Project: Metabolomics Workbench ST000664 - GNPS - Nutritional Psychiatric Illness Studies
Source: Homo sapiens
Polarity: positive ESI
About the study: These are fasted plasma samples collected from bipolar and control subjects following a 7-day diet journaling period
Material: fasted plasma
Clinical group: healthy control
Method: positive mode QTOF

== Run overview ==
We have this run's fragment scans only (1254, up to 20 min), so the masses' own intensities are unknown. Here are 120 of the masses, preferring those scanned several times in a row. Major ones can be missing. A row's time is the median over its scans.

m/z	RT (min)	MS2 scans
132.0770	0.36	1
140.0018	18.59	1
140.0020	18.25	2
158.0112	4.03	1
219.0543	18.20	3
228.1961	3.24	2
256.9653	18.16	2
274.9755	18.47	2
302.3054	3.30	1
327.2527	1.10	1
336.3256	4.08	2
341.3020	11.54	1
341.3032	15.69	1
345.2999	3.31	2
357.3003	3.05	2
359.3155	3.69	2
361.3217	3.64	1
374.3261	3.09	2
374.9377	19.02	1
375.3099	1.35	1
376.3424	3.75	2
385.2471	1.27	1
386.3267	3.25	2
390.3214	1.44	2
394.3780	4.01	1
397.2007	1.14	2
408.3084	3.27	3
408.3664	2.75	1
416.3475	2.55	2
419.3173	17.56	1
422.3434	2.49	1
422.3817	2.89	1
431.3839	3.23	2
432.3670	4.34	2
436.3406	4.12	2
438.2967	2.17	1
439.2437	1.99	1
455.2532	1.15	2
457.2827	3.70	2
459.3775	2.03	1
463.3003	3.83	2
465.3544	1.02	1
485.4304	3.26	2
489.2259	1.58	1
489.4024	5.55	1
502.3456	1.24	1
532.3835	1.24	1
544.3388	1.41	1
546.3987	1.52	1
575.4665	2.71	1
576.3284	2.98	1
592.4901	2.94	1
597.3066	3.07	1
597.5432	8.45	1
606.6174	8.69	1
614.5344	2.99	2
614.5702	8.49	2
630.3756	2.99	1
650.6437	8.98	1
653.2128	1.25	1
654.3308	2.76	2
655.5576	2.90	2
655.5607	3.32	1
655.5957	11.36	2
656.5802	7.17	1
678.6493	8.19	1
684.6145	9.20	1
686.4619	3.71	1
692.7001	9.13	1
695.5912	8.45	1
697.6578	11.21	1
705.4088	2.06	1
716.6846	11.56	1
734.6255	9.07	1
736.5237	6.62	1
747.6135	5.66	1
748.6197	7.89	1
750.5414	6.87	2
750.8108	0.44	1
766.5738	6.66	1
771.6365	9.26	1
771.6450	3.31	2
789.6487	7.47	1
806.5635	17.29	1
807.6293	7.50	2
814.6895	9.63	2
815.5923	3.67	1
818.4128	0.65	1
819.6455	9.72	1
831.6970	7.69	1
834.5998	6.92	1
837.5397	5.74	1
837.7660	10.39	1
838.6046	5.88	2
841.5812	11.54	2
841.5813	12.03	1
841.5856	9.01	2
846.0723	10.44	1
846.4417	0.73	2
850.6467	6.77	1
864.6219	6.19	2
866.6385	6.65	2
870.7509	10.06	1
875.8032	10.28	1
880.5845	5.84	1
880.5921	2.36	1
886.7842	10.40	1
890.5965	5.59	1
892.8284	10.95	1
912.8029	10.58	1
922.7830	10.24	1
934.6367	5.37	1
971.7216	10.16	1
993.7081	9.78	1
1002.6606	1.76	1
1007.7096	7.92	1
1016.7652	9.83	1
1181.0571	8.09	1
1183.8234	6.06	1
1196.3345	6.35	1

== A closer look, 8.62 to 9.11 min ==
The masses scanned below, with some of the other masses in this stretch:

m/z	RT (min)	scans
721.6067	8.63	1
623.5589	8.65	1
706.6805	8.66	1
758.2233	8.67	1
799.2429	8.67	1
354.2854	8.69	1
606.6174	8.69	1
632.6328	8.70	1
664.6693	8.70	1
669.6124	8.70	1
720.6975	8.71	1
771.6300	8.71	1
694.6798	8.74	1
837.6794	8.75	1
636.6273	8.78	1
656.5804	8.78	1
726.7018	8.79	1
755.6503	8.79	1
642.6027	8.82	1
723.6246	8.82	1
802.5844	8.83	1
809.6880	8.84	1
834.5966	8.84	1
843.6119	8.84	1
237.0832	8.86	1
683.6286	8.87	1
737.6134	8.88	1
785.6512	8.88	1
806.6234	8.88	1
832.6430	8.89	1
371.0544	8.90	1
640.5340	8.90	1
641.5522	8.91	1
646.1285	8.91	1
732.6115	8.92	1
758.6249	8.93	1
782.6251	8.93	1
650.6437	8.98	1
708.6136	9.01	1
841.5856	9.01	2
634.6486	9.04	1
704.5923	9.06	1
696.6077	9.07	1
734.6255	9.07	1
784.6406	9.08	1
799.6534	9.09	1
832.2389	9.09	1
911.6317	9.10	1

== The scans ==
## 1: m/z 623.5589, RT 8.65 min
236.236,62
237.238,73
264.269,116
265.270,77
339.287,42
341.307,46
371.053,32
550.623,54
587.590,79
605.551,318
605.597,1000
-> Ion formula C39H75O5+; adduct and structure open. Much of the strong signal is not assigned to this ion.

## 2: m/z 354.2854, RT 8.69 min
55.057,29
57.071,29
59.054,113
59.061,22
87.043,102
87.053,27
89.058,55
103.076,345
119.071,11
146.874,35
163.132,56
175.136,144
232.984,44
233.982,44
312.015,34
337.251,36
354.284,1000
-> Tentative composition C17H40NO6+. A better scan would help confirm this.
Peak assignments: m/z 354.284 C17H40NO6+ (precursor) | m/z 175.136 C12H17N+• | m/z 163.132 C8H19O3+ | m/z 103.076 C5H11O2+ | m/z 87.043 C4H7O2+

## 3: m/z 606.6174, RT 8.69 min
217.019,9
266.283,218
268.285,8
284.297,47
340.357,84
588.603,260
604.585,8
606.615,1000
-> Ion formula C40H80NO2+; adduct and structure open. This ion alone may not settle the call.

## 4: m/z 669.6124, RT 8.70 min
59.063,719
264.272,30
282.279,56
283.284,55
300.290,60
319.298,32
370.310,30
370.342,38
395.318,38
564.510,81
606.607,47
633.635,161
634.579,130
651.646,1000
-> Tentative composition C40H81N2O5+. This ion alone may not settle the call.

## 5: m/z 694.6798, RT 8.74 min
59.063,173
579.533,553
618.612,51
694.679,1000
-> Reads as inorganic or metal-containing ion.

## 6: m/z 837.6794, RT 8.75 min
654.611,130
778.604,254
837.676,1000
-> Probably SM 42:1;O2, C47H95N2O6P, as [M+Na]+.
Peak assignments: m/z 837.676 C47H95N2NaO6P+ (precursor) | m/z 778.604 C44H86NNaO6P+ (loss of C3H9N)

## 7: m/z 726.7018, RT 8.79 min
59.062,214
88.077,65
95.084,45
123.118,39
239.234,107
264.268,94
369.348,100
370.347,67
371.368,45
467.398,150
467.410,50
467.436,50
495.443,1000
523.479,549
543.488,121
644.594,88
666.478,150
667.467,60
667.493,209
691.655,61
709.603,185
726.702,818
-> Tentative composition C49H90NO2+. The selected precursor is its M+2 isotope peak.

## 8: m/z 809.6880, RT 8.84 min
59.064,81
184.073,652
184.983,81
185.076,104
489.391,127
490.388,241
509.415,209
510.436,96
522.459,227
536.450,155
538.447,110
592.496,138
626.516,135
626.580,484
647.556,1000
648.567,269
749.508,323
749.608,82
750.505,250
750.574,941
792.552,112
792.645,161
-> A weak lead: SM 43:2;O2, C48H95N2O6P, [M+H-H2O]+.
Peak assignments: m/z 648.567 C37H79NO5P+ | m/z 647.556 C41H76O3P+ | m/z 509.415 C31H58O3P+ | m/z 184.073 C5H15NO4P+

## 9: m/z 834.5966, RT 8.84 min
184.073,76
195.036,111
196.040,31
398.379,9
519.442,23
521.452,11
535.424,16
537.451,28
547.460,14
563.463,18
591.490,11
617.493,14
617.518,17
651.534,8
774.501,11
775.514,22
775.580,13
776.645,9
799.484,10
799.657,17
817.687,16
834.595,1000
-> [M+H]+ of PC 40:6, C48H84NO8P (rule-based lipid annotation). Only the total of carbons and double bonds is known.
Peak assignments: m/z 834.595 C48H85NO8P+ (precursor) | m/z 617.493 C35H70O6P+ | m/z 591.490 C37H68O3P+ | m/z 537.451 C33H61O5+ | m/z 519.442 C33H59O4+ | m/z 398.379 C28H48N+ | m/z 184.073 C5H15NO4P+

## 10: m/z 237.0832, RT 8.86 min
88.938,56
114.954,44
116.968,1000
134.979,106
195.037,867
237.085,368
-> Reads as inorganic or metal-containing ion.

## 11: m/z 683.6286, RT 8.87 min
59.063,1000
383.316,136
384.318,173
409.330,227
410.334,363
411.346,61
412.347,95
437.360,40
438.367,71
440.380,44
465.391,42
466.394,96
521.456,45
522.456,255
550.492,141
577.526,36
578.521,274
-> Ion formula C41H83N2O5+; adduct and structure open. This ion alone may not settle the call. Much of the strong signal is not assigned to this ion.

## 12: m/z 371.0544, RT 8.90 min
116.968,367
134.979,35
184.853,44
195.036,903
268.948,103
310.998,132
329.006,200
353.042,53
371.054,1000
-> Reads as metal adduct ion.

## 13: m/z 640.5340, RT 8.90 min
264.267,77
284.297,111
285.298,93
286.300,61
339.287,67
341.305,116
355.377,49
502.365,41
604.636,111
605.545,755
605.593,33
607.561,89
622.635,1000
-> Reads as inorganic or metal-containing ion. A better scan would help confirm this.

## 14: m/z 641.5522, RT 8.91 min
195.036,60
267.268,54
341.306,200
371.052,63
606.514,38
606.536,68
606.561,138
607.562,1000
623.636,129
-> Reads as inorganic or metal-containing ion.

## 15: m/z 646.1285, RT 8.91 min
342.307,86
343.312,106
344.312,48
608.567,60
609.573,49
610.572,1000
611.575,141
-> Reads as inorganic or metal-containing ion.

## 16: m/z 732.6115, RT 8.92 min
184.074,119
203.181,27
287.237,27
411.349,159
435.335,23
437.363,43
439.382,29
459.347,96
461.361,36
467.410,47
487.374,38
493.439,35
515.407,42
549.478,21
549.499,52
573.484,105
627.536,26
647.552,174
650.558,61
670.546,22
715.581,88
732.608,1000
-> The ion is best explained as C45H82NO6+.
Peak assignments: m/z 732.608 C45H82NO6+ (precursor) | m/z 647.552 C40H73NO5+• | m/z 627.536 C41H71O4+ | m/z 573.484 C37H65O4+ | m/z 549.478 C34H63NO4+• | m/z 515.407 C33H55O4+ | m/z 467.410 C29H55O4+ | m/z 461.361 C29H49O4+ | m/z 459.347 C29H47O4+ | m/z 439.382 C30H49NO+• | m/z 437.363 C27H49O4+ | m/z 435.335 C26H45NO4+• | m/z 287.237 C20H31O+ | m/z 203.181 C15H23+

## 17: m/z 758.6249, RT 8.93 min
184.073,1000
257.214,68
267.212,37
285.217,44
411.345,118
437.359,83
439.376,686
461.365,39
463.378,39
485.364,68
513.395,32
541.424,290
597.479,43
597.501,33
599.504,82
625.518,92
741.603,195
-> Level 3: TG 44:5 | C47H80O6 | [M+NH4]+. Sum composition; the individual chains are not resolved.
Peak assignments: m/z 741.603 C47H81O6+ (loss of NH3) | m/z 625.518 C41H69O4+ | m/z 599.504 C39H67O4+ | m/z 541.424 C35H57O4+ | m/z 485.364 C31H49O4+ | m/z 439.376 C27H51O4+ | m/z 411.345 C25H47O4+

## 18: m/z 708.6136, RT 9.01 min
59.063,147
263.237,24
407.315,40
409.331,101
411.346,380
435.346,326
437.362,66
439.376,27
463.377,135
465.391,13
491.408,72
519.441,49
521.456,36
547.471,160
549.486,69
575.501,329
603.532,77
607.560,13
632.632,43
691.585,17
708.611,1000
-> [M+NH4]+ of TG 40:2, C43H78O6 (rule-based lipid annotation).
Peak assignments: m/z 708.611 C43H82NO6+ (precursor) | m/z 691.585 C43H79O6+ (loss of NH3) | m/z 603.532 C39H71O4+ | m/z 575.501 C37H67O4+ | m/z 549.486 C35H65O4+ | m/z 547.471 C35H63O4+ | m/z 521.456 C33H61O4+ | m/z 519.441 C33H59O4+ | m/z 491.408 C31H55O4+ | m/z 463.377 C29H51O4+ | m/z 439.376 C27H51O4+ | m/z 437.362 C27H49O4+ | m/z 435.346 C27H47O4+ | m/z 411.346 C25H47O4+ | m/z 409.331 C25H45O4+ | m/z 407.315 C25H43O4+ | m/z 263.237 C18H31O+

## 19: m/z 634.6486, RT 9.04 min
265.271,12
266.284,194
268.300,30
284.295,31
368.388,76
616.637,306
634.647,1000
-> Ion formula C42H84NO2+; adduct and structure open.
Peak assignments: m/z 634.647 C42H84NO2+ (precursor) | m/z 616.637 C42H82NO+ (loss of H2O) | m/z 368.388 C24H50NO+ | m/z 284.295 C18H38NO+ | m/z 268.300 C18H38N+ | m/z 266.284 C18H36N+

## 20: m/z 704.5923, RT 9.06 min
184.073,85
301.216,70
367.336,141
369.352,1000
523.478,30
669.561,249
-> Lipid CE 20:5;O (C47H74O3, [M+NH4]+); chains and positions are not fixed.
Peak assignments: m/z 669.561 C47H73O2+ (loss of H2O + NH3) | m/z 369.352 C27H45+ | m/z 367.336 C27H43+ | m/z 301.216 C20H29O2+

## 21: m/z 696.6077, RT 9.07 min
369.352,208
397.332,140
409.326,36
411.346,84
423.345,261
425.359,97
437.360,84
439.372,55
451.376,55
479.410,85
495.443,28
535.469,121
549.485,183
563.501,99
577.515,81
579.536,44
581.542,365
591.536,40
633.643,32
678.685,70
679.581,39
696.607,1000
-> The ion is best explained as C42H82NO6+.
Peak assignments: m/z 696.607 C42H82NO6+ (precursor) | m/z 591.536 C38H71O4+ | m/z 579.536 C37H71O4+ | m/z 563.501 C36H67O4+ | m/z 549.485 C35H65O4+ | m/z 535.469 C34H63O4+ | m/z 495.443 C31H59O4+ | m/z 479.410 C30H55O4+ | m/z 451.376 C28H51O4+ | m/z 437.360 C27H49O4+ | m/z 423.345 C26H47O4+ | m/z 411.346 C25H47O4+ | m/z 397.332 C24H45O4+ | m/z 369.352 C27H45+

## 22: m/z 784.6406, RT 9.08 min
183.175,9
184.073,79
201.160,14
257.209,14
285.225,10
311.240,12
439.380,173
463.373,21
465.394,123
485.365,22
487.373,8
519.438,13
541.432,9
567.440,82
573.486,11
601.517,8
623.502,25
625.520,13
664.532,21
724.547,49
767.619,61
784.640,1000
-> [M+NH4]+ of TG 46:6, C49H82O6 (rule-based lipid annotation). Sum composition; the individual chains are not resolved.
Peak assignments: m/z 784.640 C49H86NO6+ (precursor) | m/z 767.619 C49H83O6+ (loss of NH3) | m/z 625.520 C41H69O4+ | m/z 623.502 C41H67O4+ | m/z 601.517 C39H69O4+ | m/z 573.486 C37H65O4+ | m/z 567.440 C37H59O4+ | m/z 519.438 C33H59O4+ | m/z 485.365 C31H49O4+ | m/z 465.394 C29H53O4+ | m/z 439.380 C27H51O4+ | m/z 183.175 C12H23O+

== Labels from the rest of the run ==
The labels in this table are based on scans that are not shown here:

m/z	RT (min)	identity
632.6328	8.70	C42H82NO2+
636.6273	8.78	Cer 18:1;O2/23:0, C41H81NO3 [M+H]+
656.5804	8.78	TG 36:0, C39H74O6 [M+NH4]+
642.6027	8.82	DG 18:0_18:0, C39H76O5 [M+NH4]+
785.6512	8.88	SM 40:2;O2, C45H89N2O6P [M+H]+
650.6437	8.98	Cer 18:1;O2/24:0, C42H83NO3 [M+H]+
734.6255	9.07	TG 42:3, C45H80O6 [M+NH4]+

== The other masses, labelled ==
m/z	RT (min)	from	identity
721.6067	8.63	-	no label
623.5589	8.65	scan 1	probably C39H75O5+ (the spectrum may be mixed)
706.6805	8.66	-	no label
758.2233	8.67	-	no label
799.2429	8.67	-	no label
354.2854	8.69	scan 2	tentatively C17H40NO6+
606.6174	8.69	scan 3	probably C40H80NO2+
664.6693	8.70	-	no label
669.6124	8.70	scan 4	tentatively C40H81N2O5+
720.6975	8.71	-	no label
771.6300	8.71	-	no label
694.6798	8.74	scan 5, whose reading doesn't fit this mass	no label
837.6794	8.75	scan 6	likely SM 42:1;O2, C47H95N2O6P [M+Na]+
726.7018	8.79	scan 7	perhaps an isotope peak of C49H90NO2+
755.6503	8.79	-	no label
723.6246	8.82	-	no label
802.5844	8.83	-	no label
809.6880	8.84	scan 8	tentatively SM 43:2;O2, C48H95N2O6P [M+H-H2O]+
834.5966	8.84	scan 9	PC 40:6, C48H84NO8P [M+H]+
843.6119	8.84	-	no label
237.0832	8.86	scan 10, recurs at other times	probably an inorganic or metal-containing ion (perhaps background, or a peak's tail)
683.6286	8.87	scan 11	probably C41H83N2O5+ (the spectrum may be mixed)
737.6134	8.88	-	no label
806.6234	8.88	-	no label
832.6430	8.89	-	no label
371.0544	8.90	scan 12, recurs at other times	probably a metal adduct ion (perhaps background, or a peak's tail)
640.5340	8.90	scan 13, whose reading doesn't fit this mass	no label
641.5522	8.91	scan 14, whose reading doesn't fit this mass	no label
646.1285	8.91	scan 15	probably an inorganic or metal-containing ion
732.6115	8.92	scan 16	C45H82NO6+
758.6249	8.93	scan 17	TG 44:5, C47H80O6 [M+NH4]+
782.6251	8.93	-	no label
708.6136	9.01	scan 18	TG 40:2, C43H78O6 [M+NH4]+
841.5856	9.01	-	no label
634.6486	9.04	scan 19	C42H84NO2+
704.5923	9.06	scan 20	CE 20:5;O, C47H74O3 [M+NH4]+
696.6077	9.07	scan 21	C42H82NO6+
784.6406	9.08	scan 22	TG 46:6, C49H82O6 [M+NH4]+
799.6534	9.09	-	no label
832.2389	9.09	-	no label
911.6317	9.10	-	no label